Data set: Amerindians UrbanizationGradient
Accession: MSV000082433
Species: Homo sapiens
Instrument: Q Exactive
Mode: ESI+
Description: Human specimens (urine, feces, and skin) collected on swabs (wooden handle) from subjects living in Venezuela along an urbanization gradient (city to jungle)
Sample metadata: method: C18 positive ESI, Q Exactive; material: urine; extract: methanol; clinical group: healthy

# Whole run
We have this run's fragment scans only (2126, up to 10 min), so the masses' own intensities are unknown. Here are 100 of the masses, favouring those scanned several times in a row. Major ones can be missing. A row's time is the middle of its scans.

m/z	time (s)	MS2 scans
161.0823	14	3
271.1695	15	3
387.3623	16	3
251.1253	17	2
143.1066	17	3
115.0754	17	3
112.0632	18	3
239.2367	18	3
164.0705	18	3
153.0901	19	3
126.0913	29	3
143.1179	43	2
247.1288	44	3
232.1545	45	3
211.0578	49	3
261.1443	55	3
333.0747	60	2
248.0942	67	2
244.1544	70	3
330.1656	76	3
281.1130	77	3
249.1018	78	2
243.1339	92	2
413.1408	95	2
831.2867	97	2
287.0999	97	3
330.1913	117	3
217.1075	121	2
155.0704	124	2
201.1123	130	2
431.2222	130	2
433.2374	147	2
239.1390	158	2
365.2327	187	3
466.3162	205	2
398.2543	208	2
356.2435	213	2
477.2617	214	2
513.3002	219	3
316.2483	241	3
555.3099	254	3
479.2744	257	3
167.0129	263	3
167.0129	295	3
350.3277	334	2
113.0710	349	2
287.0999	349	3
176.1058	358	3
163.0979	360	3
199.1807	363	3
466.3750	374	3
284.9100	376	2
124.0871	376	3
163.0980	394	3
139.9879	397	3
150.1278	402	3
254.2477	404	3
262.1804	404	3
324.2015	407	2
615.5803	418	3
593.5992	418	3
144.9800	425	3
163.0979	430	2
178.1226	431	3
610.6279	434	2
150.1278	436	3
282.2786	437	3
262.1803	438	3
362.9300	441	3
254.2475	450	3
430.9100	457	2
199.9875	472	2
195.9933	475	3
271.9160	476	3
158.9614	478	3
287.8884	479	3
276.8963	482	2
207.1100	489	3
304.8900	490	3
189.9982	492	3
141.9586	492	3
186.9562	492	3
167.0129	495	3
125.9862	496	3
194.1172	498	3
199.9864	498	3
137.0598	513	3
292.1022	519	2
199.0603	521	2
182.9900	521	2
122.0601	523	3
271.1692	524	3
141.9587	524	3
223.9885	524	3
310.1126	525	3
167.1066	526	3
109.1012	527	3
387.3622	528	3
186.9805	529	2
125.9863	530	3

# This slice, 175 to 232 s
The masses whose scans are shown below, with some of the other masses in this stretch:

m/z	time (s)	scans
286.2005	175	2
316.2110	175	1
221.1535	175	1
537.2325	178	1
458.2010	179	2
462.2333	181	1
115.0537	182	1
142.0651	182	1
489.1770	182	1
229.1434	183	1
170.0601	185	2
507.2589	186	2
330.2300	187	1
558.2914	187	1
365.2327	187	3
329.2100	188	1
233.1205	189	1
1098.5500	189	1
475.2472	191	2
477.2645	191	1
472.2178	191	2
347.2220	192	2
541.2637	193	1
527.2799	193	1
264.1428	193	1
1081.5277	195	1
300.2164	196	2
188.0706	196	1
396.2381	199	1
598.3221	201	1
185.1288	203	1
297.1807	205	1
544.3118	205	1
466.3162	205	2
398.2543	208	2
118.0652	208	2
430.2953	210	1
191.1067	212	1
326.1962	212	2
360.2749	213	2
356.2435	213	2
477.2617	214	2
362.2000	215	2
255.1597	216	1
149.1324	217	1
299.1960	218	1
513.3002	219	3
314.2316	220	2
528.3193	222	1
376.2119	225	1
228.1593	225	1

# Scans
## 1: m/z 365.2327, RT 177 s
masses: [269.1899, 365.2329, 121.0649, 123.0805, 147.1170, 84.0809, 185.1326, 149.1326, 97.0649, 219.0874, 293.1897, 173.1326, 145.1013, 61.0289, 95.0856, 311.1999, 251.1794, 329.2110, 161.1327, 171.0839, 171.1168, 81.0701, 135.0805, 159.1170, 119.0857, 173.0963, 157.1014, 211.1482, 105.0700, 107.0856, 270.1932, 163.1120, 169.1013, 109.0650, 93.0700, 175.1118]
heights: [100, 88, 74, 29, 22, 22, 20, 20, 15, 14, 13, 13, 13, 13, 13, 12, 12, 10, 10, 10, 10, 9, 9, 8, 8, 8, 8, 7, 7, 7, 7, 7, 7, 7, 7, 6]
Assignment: Neutral losses: 2 H2O to 329.2110, 3 H2O to 311.1999. Fragments with one fitting formula: 173.1326 C13H17+, 171.1168 C13H15+, 161.1327 C12H17+, 159.1170 C12H15+, 157.1014 C12H13+, 149.1326 C11H17+, 147.1170 C11H15+, 145.1013 C11H13+, 119.0857 C9H11+, 107.0856 C8H11+, 105.0700 C8H9+, 95.0856 C7H11+, 93.0700 C7H9+, 84.0809 C5H10N+, 81.0701 C6H9+, 61.0289 C2H5O2+. Often a marker: 84.0809 (lysine or pipecolate immonium); isomers are possible.

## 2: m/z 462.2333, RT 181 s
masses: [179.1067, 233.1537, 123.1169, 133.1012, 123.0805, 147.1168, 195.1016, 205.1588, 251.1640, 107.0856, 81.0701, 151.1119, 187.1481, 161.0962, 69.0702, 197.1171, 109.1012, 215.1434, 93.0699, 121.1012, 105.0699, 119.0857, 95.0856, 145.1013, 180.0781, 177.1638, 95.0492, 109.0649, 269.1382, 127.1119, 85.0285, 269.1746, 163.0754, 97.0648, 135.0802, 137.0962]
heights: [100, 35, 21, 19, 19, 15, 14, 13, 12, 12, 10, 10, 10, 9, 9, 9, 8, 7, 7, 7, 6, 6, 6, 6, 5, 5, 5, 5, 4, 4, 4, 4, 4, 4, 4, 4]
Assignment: Ranked ion formulas (unconfirmed): C21H36NO10+ 0.72. The first would be C21H32O10 as [M+NH4]+. If C21H36NO10+: fragments: 269.1746 C15H25O4+, 269.1382 C14H21O5+, 251.1640 C15H23O3+, 233.1537 C15H21O2+, 215.1434 C15H19O+, 205.1588 C14H21O+, 197.1171 C11H17O3+, 195.1016 C11H15O3+, 187.1481 C14H19+, 179.1067 C11H15O2+, 177.1638 C13H21+, 163.0754 C10H11O2+, 161.0962 C11H13O+, 151.1119 C10H15O+, 147.1168 C11H15+, 145.1013 C11H13+, 133.1012 C10H13+, 127.1119 C8H15O+, 123.1169 C9H15+, 123.0805 C8H11O+, 121.1012 C9H13+, 119.0857 C9H11+, 109.1012 C8H13+, 109.0649 C7H9O+, 107.0856 C8H11+, 105.0699 C8H9+, 95.0856 C7H11+, 95.0492 C6H7O+, 93.0699 C7H9+, 85.0285 C4H5O2+, 81.0701 C6H9+, 69.0702 C5H9+.

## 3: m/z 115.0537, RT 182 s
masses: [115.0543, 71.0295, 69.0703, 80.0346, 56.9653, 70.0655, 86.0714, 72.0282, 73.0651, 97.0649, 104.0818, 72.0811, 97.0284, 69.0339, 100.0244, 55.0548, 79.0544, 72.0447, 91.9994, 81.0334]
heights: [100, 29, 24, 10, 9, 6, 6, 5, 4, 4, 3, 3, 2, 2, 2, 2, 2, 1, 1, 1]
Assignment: Fragments with one fitting formula: 79.0544 C6H7+.

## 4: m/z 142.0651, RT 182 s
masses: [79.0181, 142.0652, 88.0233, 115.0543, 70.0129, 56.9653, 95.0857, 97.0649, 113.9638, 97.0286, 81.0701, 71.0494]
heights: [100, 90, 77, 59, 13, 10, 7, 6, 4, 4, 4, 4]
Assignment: Ion formula C10H8N+; adduct and structure open. May be an in-source fragment. Some main peaks are unassigned, so the spectrum may be mixed.

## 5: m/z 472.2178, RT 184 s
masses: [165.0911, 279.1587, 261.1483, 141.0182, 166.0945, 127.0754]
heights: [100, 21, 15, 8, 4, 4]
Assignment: [M+NH4]+ of C22H30O10; probably alpha-CEHC glucuronide, Cc1c(C)c2c(c(C)c1OC1OC(C(=O)O)C(O)C(O)C1O)CCC(C)(CCC(=O)O)O2 or a near isomer. Estimated probability 0.86.
Structure candidates for C22H30O10 [M+NH4]+, most likely first: alpha-CEHC glucuronide, Cc1c(C)c2c(c(C)c1OC1OC(C(=O)O)C(O)C(O)C1O)CCC(C)(CCC(=O)O)O2 0.36; something else 0.64
Assigned peaks: m/z 141.0182 C6H5O4+; m/z 165.0911 C10H13O2+; m/z 261.1483 C16H21O3+; m/z 279.1587 C16H23O4+

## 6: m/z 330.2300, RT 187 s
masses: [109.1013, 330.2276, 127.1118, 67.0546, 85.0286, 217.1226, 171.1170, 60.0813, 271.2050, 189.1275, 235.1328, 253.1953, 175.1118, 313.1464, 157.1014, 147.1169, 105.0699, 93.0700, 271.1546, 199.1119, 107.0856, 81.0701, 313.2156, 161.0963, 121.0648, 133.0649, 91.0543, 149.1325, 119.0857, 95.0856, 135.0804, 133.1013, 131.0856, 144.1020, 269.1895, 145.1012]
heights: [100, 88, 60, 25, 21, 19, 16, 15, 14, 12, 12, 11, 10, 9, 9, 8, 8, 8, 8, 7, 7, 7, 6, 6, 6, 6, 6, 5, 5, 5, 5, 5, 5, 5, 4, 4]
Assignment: A weak lead: CAR 10:1;O, C17H31NO5, [M+H]+. Estimated probability 0.54.
Assigned peaks: m/z 60.0813 C3H10N+; m/z 67.0546 C5H7+; m/z 81.0701 C6H9+; m/z 85.0286 C4H5O2+; m/z 91.0543 C7H7+; m/z 93.0700 C7H9+; m/z 95.0856 C7H11+; m/z 105.0699 C8H9+; m/z 107.0856 C8H11+; m/z 109.1013 C8H13+; m/z 119.0857 C9H11+; m/z 121.0648 C8H9O+; m/z 127.1118 C8H15O+; m/z 131.0856 C10H11+; m/z 133.0649 C9H9O+; m/z 133.1013 C10H13+; m/z 135.0804 C9H11O+; m/z 144.1020 C7H14NO2+; m/z 145.1012 C11H13+; m/z 147.1169 C11H15+; m/z 149.1325 C11H17+; m/z 157.1014 C12H13+; m/z 161.0963 C11H13O+; m/z 171.1170 C13H15+; m/z 175.1118 C12H15O+; m/z 199.1119 C14H15O+; m/z 217.1226 C14H17O2+; m/z 235.1328 C14H19O3+; m/z 271.1546 C14H23O5+ (loss of C3H9N); m/z 330.2276 C17H32NO5+ (precursor)

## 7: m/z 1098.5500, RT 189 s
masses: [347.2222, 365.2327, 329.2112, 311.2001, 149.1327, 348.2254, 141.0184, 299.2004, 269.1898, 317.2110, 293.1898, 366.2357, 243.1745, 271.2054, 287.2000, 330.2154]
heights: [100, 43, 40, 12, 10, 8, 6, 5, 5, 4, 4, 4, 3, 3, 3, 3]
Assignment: Tentative composition C54H84NO22+. Another ion of the same compound would help confirm this. Estimated probability 0.86.
Assigned peaks: m/z 141.0184 C6H5O4+; m/z 149.1327 C11H17+; m/z 269.1898 C19H25O+; m/z 299.2004 C20H27O2+; m/z 311.2001 C21H27O2+; m/z 329.2112 C21H29O3+; m/z 347.2222 C21H31O4+; m/z 365.2327 C21H33O5+

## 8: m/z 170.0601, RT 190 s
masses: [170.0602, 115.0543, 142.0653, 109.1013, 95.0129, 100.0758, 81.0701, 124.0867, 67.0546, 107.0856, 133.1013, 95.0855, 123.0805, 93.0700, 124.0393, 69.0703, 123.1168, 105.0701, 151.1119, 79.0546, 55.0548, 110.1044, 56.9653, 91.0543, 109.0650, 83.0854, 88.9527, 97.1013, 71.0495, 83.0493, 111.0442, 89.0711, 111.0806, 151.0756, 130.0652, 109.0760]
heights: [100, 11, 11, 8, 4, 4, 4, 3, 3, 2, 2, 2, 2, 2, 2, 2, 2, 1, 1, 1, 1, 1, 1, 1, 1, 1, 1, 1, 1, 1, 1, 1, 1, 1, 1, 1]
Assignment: Ion formula C11H8NO+; adduct and structure open. A better scan would help confirm this.

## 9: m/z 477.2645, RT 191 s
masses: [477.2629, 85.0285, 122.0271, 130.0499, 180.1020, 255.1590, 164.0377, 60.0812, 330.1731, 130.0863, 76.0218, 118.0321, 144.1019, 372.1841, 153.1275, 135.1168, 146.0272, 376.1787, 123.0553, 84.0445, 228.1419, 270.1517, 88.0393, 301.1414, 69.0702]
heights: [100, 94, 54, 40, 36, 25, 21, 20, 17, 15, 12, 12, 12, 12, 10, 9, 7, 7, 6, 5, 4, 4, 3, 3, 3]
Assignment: C22H41N2O7S+; most likely C22H40N2O7S as [M+H]+. No structure assigned. Estimated probability 0.71.
Assigned peaks: m/z 60.0812 C3H10N+; m/z 76.0218 C2H6NS+; m/z 84.0445 C4H6NO+; m/z 85.0285 C4H5O2+; m/z 118.0321 C4H8NOS+; m/z 122.0271 C3H8NO2S+; m/z 123.0553 C6H7N2O+; m/z 130.0499 C5H8NO3+; m/z 130.0863 C6H12NO2+; m/z 135.1168 C10H15+; m/z 144.1019 C7H14NO2+; m/z 146.0272 C5H8NO2S+; m/z 153.1275 C10H17O+; m/z 164.0377 C5H10NO3S+; m/z 180.1020 C10H14NO2+; m/z 228.1419 C12H22NOS+; m/z 255.1590 C14H23O4+; m/z 270.1517 C14H24NO2S+; m/z 330.1731 C16H28NO4S+; m/z 372.1841 C18H30NO5S+; m/z 376.1787 C17H30NO6S+; m/z 477.2629 C22H41N2O7S+ (precursor)

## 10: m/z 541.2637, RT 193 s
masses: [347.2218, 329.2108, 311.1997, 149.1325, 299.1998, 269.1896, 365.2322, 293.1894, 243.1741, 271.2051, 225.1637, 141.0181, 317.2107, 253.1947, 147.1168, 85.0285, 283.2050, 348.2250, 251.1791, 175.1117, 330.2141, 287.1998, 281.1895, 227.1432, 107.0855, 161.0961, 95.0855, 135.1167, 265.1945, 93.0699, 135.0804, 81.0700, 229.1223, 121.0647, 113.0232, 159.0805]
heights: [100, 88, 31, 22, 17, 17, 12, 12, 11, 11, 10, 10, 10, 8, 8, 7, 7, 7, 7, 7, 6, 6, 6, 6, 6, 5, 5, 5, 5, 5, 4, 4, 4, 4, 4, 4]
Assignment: [M+H]+ of C27H40O11; a weak lead is CC12CCC(OC3OC(C(=O)O)C(O)C(O)C3O)CC1CCC1C2C(=O)CC2(C)C1CCC2(O)C(=O)CO or something close to it. Estimated probability 0.52. Likely class: Steroids and steroid derivatives.
Structure candidates for C27H40O11 [M+H]+, most likely first: CC12CCC(OC3OC(C(=O)O)C(O)C(O)C3O)CC1CCC1C2C(=O)CC2(C)C1CCC2(O)C(=O)CO 0.33; CC12CCC(O)CC1CCC1C2C(=O)CC2(C)C1CCC2(O)C(=O)COC1OC(C(=O)O)C(O)C(O)C1O 0.23; something else 0.44
Assigned peaks: m/z 81.0700 C6H9+; m/z 85.0285 C4H5O2+; m/z 93.0699 C7H9+; m/z 95.0855 C7H11+; m/z 107.0855 C8H11+; m/z 135.0804 C9H11O+; m/z 135.1167 C10H15+; m/z 141.0181 C6H5O4+; m/z 147.1168 C11H15+; m/z 149.1325 C11H17+; m/z 161.0961 C11H13O+; m/z 175.1117 C12H15O+; m/z 225.1637 C17H21+; m/z 227.1432 C16H19O+; m/z 229.1223 C15H17O2+; m/z 243.1741 C17H23O+; m/z 251.1791 C19H23+; m/z 253.1947 C19H25+; m/z 265.1945 C20H25+; m/z 269.1896 C19H25O+; m/z 271.2051 C19H27O+; m/z 281.1895 C20H25O+; m/z 283.2050 C20H27O+; m/z 287.1998 C19H27O2+; m/z 293.1894 C21H25O+; m/z 299.1998 C20H27O2+; m/z 311.1997 C21H27O2+; m/z 317.2107 C20H29O3+; m/z 329.2108 C21H29O3+; m/z 347.2218 C21H31O4+; m/z 365.2322 C21H33O5+

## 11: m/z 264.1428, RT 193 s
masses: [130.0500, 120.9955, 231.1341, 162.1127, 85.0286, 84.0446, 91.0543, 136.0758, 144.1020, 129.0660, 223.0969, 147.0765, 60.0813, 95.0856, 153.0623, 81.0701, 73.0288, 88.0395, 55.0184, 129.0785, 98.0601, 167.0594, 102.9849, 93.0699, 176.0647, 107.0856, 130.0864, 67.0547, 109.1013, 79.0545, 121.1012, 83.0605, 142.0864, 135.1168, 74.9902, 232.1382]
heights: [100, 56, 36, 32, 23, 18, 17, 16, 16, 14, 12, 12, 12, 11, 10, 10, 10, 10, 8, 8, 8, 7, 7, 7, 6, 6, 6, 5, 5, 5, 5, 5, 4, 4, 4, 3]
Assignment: Fragments with one fitting formula: 130.0500 C5H8NO3+, 129.0660 C5H9N2O2+, 107.0856 C8H11+, 95.0856 C7H11+, 93.0699 C7H9+, 91.0543 C7H7+, 88.0395 C3H6NO2+, 85.0286 C4H5O2+, 84.0446 C4H6NO+, 81.0701 C6H9+, 73.0288 C3H5O2+, 67.0547 C5H7+, 60.0813 C3H10N+, 55.0184 C3H3O+. Often a marker: 91.0543 (benzyl or tropylium), 85.0286 (the acylcarnitine marker), 84.0446 (glutamate or glutamine fragment); isomers are possible.

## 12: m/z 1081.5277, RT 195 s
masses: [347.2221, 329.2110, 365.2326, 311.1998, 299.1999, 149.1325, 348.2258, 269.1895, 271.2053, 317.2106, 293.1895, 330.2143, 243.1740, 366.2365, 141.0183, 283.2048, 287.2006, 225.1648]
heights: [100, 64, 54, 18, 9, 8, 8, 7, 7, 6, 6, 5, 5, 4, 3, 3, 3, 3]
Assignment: Elutes with scan 10, and together they fit one molecule, C27H40O11, as [M+H]+ there and [2M+H]+ here. The ion is then C54H81O22+.
Assigned peaks: m/z 149.1325 C11H17+; m/z 243.1740 C17H23O+; m/z 269.1895 C19H25O+; m/z 271.2053 C19H27O+; m/z 293.1895 C21H25O+; m/z 299.1999 C20H27O2+; m/z 311.1998 C21H27O2+; m/z 317.2106 C20H29O3+; m/z 329.2110 C21H29O3+; m/z 347.2221 C21H31O4+; m/z 365.2326 C21H33O5+

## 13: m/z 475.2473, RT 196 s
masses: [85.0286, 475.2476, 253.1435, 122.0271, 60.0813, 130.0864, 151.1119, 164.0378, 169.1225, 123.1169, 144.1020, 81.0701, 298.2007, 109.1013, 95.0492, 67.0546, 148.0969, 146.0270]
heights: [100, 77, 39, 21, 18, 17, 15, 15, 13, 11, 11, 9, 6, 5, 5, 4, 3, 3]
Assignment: C22H39N2O7S+; most likely C22H38N2O7S as [M+H]+. No structure assigned. Estimated probability 0.79.
Structure candidates for C22H38N2O7S [M+H]+, most likely first: CCCCCC=CC(CC(=O)OC(CC(=O)[O-])C[N+](C)(C)C)SCC(NC(C)=O)C(=O)O (in silico) 0.15; something else 0.85
Assigned peaks: m/z 60.0813 C3H10N+; m/z 67.0546 C5H7+; m/z 81.0701 C6H9+; m/z 85.0286 C4H5O2+; m/z 95.0492 C6H7O+; m/z 109.1013 C8H13+; m/z 122.0271 C3H8NO2S+; m/z 123.1169 C9H15+; m/z 130.0864 C6H12NO2+; m/z 144.1020 C7H14NO2+; m/z 151.1119 C10H15O+; m/z 164.0378 C5H10NO3S+; m/z 169.1225 C10H17O2+; m/z 253.1435 C14H21O4+; m/z 298.2007 C16H28NO4+; m/z 475.2476 C22H39N2O7S+ (precursor)

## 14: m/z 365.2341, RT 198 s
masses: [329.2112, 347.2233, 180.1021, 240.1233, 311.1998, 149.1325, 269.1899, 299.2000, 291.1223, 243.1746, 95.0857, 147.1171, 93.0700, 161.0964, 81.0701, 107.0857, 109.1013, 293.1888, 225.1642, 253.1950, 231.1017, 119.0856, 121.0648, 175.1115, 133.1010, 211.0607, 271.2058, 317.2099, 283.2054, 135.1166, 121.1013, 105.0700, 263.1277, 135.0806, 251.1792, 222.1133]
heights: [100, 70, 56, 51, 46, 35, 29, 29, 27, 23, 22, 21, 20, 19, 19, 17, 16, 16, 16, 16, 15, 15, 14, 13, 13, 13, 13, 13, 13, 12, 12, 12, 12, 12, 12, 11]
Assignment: Tentative composition C21H33O5+. Another ion of the same compound would help confirm this. Estimated probability 0.55.
Assigned peaks: m/z 81.0701 C6H9+; m/z 93.0700 C7H9+; m/z 95.0857 C7H11+; m/z 105.0700 C8H9+; m/z 107.0857 C8H11+; m/z 109.1013 C8H13+; m/z 119.0856 C9H11+; m/z 121.0648 C8H9O+; m/z 121.1013 C9H13+; m/z 133.1010 C10H13+; m/z 135.0806 C9H11O+; m/z 135.1166 C10H15+; m/z 147.1171 C11H15+; m/z 149.1325 C11H17+; m/z 161.0964 C11H13O+; m/z 175.1115 C12H15O+; m/z 211.0607 C10H11O5+; m/z 243.1746 C17H23O+; m/z 251.1792 C19H23+; m/z 253.1950 C19H25+; m/z 263.1277 C15H19O4+; m/z 269.1899 C19H25O+; m/z 271.2058 C19H27O+ (loss of C2H6O4); m/z 283.2054 C20H27O+; m/z 293.1888 C21H25O+; m/z 299.2000 C20H27O2+; m/z 311.1998 C21H27O2+ (loss of 3 H2O); m/z 317.2099 C20H29O3+ (loss of CH4O2); m/z 329.2112 C21H29O3+ (loss of 2 H2O); m/z 347.2233 C21H31O4+ (loss of H2O)

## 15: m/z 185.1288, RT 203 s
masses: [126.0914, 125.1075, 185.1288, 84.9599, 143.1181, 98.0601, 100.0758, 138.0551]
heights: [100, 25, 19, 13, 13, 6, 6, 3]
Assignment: C9H17N2O2+; most likely C9H16N2O2 as [M+H]+. No structure assigned. Estimated probability 0.87.
Structure candidates for C9H16N2O2 [M+H]+, most likely first: N-[3-(2-oxopyrrolidin-1-yl)propyl]acetamide, CC(=O)NCCCN1CCCC1=O 0.43; something else 0.57
Assigned peaks: m/z 98.0601 C5H8NO+ (loss of C4H9NO); m/z 100.0758 C5H10NO+ (loss of C4H7NO); m/z 125.1075 C7H13N2+ (loss of C2H4O2); m/z 126.0914 C7H12NO+ (loss of C2H5NO); m/z 143.1181 C7H15N2O+ (loss of C2H2O); m/z 185.1288 C9H17N2O2+ (precursor)

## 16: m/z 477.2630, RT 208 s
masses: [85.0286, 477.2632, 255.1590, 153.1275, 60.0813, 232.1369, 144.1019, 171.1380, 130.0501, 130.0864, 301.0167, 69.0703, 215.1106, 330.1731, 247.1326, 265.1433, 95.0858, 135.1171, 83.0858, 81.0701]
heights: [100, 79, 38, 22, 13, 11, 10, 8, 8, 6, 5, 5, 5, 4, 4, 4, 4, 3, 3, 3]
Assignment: C22H41N2O7S+; most likely C22H40N2O7S as [M+H]+. No structure assigned. Estimated probability 0.84.
Structure candidates for C22H40N2O7S [M+H]+, most likely first: CCCCCCCC(CC(=O)OC(CC(=O)[O-])C[N+](C)(C)C)SCC(NC(C)=O)C(=O)O (in silico) 0.13; something else 0.87
Assigned peaks: m/z 60.0813 C3H10N+; m/z 69.0703 C5H9+; m/z 85.0286 C4H5O2+; m/z 130.0501 C5H8NO3+; m/z 130.0864 C6H12NO2+; m/z 144.1019 C7H14NO2+; m/z 153.1275 C10H17O+; m/z 171.1380 C10H19O2+; m/z 215.1106 C11H19O2S+; m/z 232.1369 C11H22NO2S+; m/z 247.1326 C15H19O3+; m/z 255.1590 C14H23O4+; m/z 265.1433 C15H21O4+; m/z 330.1731 C16H28NO4S+; m/z 477.2632 C22H41N2O7S+ (precursor)

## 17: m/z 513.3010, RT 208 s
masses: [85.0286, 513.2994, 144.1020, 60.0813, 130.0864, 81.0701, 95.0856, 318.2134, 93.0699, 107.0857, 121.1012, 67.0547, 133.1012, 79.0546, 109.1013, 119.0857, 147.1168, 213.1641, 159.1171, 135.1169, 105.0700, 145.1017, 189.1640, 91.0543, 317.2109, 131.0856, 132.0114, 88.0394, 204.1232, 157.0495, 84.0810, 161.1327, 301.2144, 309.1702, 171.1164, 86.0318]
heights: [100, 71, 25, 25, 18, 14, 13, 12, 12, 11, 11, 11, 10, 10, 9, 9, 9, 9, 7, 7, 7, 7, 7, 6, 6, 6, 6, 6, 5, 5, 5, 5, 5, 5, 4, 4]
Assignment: Fragments with one fitting formula: 159.1171 C12H15+, 147.1168 C11H15+, 145.1017 C11H13+, 135.1169 C10H15+, 133.1012 C10H13+, 131.0856 C10H11+, 121.1012 C9H13+, 119.0857 C9H11+, 109.1013 C8H13+, 107.0857 C8H11+, 105.0700 C8H9+, 95.0856 C7H11+, 93.0699 C7H9+, 91.0543 C7H7+, 88.0394 C3H6NO2+, 85.0286 C4H5O2+, 81.0701 C6H9+, 79.0546 C6H7+, 67.0547 C5H7+, 60.0813 C3H10N+. Often a marker: 85.0286 (the acylcarnitine marker); isomers are possible. Ranked ion formulas (unconfirmed): C22H45N2O11+ 0.25.

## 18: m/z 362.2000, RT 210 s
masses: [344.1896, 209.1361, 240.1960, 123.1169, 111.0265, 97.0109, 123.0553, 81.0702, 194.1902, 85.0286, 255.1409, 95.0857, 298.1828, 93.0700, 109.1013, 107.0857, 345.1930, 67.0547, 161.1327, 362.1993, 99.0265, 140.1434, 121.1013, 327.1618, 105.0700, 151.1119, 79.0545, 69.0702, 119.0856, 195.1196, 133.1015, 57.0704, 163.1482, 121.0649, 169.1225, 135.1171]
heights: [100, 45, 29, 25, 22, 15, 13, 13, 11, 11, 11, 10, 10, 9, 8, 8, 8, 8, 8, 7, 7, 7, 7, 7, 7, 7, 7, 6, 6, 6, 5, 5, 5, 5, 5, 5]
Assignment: C17H32NO5S+; most likely C17H31NO5S as [M+H]+. No structure assigned. Estimated probability 0.85.
Assigned peaks: m/z 57.0704 C4H9+; m/z 67.0547 C5H7+; m/z 69.0702 C5H9+; m/z 79.0545 C6H7+; m/z 81.0702 C6H9+; m/z 85.0286 C4H5O2+; m/z 93.0700 C7H9+; m/z 95.0857 C7H11+; m/z 97.0109 C5H5S+; m/z 99.0265 C5H7S+; m/z 105.0700 C8H9+; m/z 107.0857 C8H11+; m/z 109.1013 C8H13+; m/z 111.0265 C6H7S+; m/z 119.0856 C9H11+; m/z 121.0649 C8H9O+; m/z 121.1013 C9H13+; m/z 123.1169 C9H15+; m/z 133.1015 C10H13+; m/z 135.1171 C10H15+; m/z 140.1434 C9H18N+; m/z 151.1119 C10H15O+; m/z 161.1327 C12H17+; m/z 163.1482 C12H19+; m/z 169.1225 C10H17O2+; m/z 194.1902 C13H24N+; m/z 195.1196 C12H19S+; m/z 209.1361 C13H21S+; m/z 240.1960 C14H26NO2+; m/z 255.1409 C14H23O2S+; m/z 298.1828 C16H28NO2S+ (loss of CH2O2 + H2O); m/z 327.1618 C17H27O4S+ (loss of H2O + NH3); m/z 344.1896 C17H30NO4S+ (loss of H2O); m/z 362.1993 C17H32NO5S+ (precursor)

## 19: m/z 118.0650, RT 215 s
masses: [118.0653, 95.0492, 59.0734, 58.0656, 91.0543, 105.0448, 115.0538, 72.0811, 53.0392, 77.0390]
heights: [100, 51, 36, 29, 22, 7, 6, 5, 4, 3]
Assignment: Ion formula C8H8N+; adduct and structure open.

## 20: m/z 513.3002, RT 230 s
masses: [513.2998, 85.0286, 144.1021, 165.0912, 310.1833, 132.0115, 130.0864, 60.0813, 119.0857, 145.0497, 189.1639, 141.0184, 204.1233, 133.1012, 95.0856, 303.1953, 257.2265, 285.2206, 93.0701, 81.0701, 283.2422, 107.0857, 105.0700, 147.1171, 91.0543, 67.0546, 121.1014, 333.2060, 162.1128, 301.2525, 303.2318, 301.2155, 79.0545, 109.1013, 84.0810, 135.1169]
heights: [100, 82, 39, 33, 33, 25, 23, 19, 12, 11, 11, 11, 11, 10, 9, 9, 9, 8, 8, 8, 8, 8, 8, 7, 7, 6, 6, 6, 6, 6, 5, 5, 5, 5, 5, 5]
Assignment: Fragments with one fitting formula: 147.1171 C11H15+, 135.1169 C10H15+, 133.1012 C10H13+, 121.1014 C9H13+, 119.0857 C9H11+, 109.1013 C8H13+, 107.0857 C8H11+, 105.0700 C8H9+, 95.0856 C7H11+, 93.0701 C7H9+, 91.0543 C7H7+, 85.0286 C4H5O2+, 84.0810 C5H10N+, 81.0701 C6H9+, 79.0545 C6H7+, 67.0546 C5H7+, 60.0813 C3H10N+. Often a marker: 85.0286 (the acylcarnitine marker); isomers are possible. Ranked ion formulas (unconfirmed): C26H45N2O6S+ 0.10.

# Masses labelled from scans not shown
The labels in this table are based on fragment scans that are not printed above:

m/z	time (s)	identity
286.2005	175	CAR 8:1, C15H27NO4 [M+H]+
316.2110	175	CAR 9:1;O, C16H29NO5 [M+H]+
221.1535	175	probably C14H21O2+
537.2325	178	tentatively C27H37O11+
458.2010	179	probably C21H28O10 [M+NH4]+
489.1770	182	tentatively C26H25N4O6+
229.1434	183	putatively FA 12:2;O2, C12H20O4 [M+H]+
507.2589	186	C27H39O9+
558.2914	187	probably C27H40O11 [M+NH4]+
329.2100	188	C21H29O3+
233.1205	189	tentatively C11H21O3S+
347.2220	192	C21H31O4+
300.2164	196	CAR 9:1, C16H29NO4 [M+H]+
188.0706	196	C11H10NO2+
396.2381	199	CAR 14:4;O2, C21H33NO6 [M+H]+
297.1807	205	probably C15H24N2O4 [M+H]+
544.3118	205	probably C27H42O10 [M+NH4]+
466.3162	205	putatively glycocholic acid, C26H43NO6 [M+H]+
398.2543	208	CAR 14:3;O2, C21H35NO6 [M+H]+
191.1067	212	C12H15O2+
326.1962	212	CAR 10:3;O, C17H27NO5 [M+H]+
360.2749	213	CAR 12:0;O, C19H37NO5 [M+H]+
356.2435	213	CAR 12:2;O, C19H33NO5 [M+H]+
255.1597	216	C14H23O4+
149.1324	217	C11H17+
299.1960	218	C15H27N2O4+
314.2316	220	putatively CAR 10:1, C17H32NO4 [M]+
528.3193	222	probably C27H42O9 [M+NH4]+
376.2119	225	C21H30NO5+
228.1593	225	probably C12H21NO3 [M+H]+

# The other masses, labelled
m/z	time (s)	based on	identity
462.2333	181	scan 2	unlabelled
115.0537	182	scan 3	unlabelled
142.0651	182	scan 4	probably C10H8N+ (the spectrum may be mixed)
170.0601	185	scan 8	probably C11H8NO+
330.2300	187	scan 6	tentatively CAR 10:1;O, C17H31NO5 [M+H]+
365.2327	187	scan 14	tentatively C21H33O5+
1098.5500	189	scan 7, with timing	probably [2M+NH4]+ of the molecule that gives 541.2637 (C27H40O11)
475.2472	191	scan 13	probably C22H38N2O7S [M+H]+
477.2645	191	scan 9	probably C22H40N2O7S [M+H]+
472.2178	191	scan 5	likely alpha-CEHC glucuronide or an isomer, C22H30O10 [M+NH4]+
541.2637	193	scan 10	tentatively CC12CCC(OC3OC(C(=O)O)C(O)C(O)C3O)CC1CCC1C2C(=O)CC2(C)C1CCC2(O)C(=O)CO or an isomer, C27H40O11 [M+H]+
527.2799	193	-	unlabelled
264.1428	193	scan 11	unlabelled
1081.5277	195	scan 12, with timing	probably [2M+H]+ of the molecule that gives 541.2637 (C27H40O11)
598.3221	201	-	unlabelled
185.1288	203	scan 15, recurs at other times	probably C9H16N2O2 [M+H]+ (perhaps background, or a peak's tail)
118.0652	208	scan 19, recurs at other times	probably C8H8N+ (perhaps background, or a peak's tail)
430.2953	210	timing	probably [M+H-2H2O]+ of the molecule that gives 466.3162 (putatively glycocholic acid)
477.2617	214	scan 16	probably C22H40N2O7S [M+H]+
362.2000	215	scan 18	probably C17H31NO5S [M+H]+
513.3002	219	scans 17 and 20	unlabelled

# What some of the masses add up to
- At 193 s, 3 masses probably come from one molecule, tentatively CC12CCC(OC3OC(C(=O)O)C(O)C(O)C3O)CC1CCC1C2C(=O)CC2(C)C1CCC2(O)C(=O)CO or an isomer (C27H40O11): 541.2637 [M+H]+, 1081.5277 [2M+H]+ and 1098.5500 [2M+NH4]+.
- At 205 s, 2 masses probably come from one molecule, putatively glycocholic acid (C26H43NO6): 466.3162 [M+H]+ and 430.2953 [M+H-2H2O]+.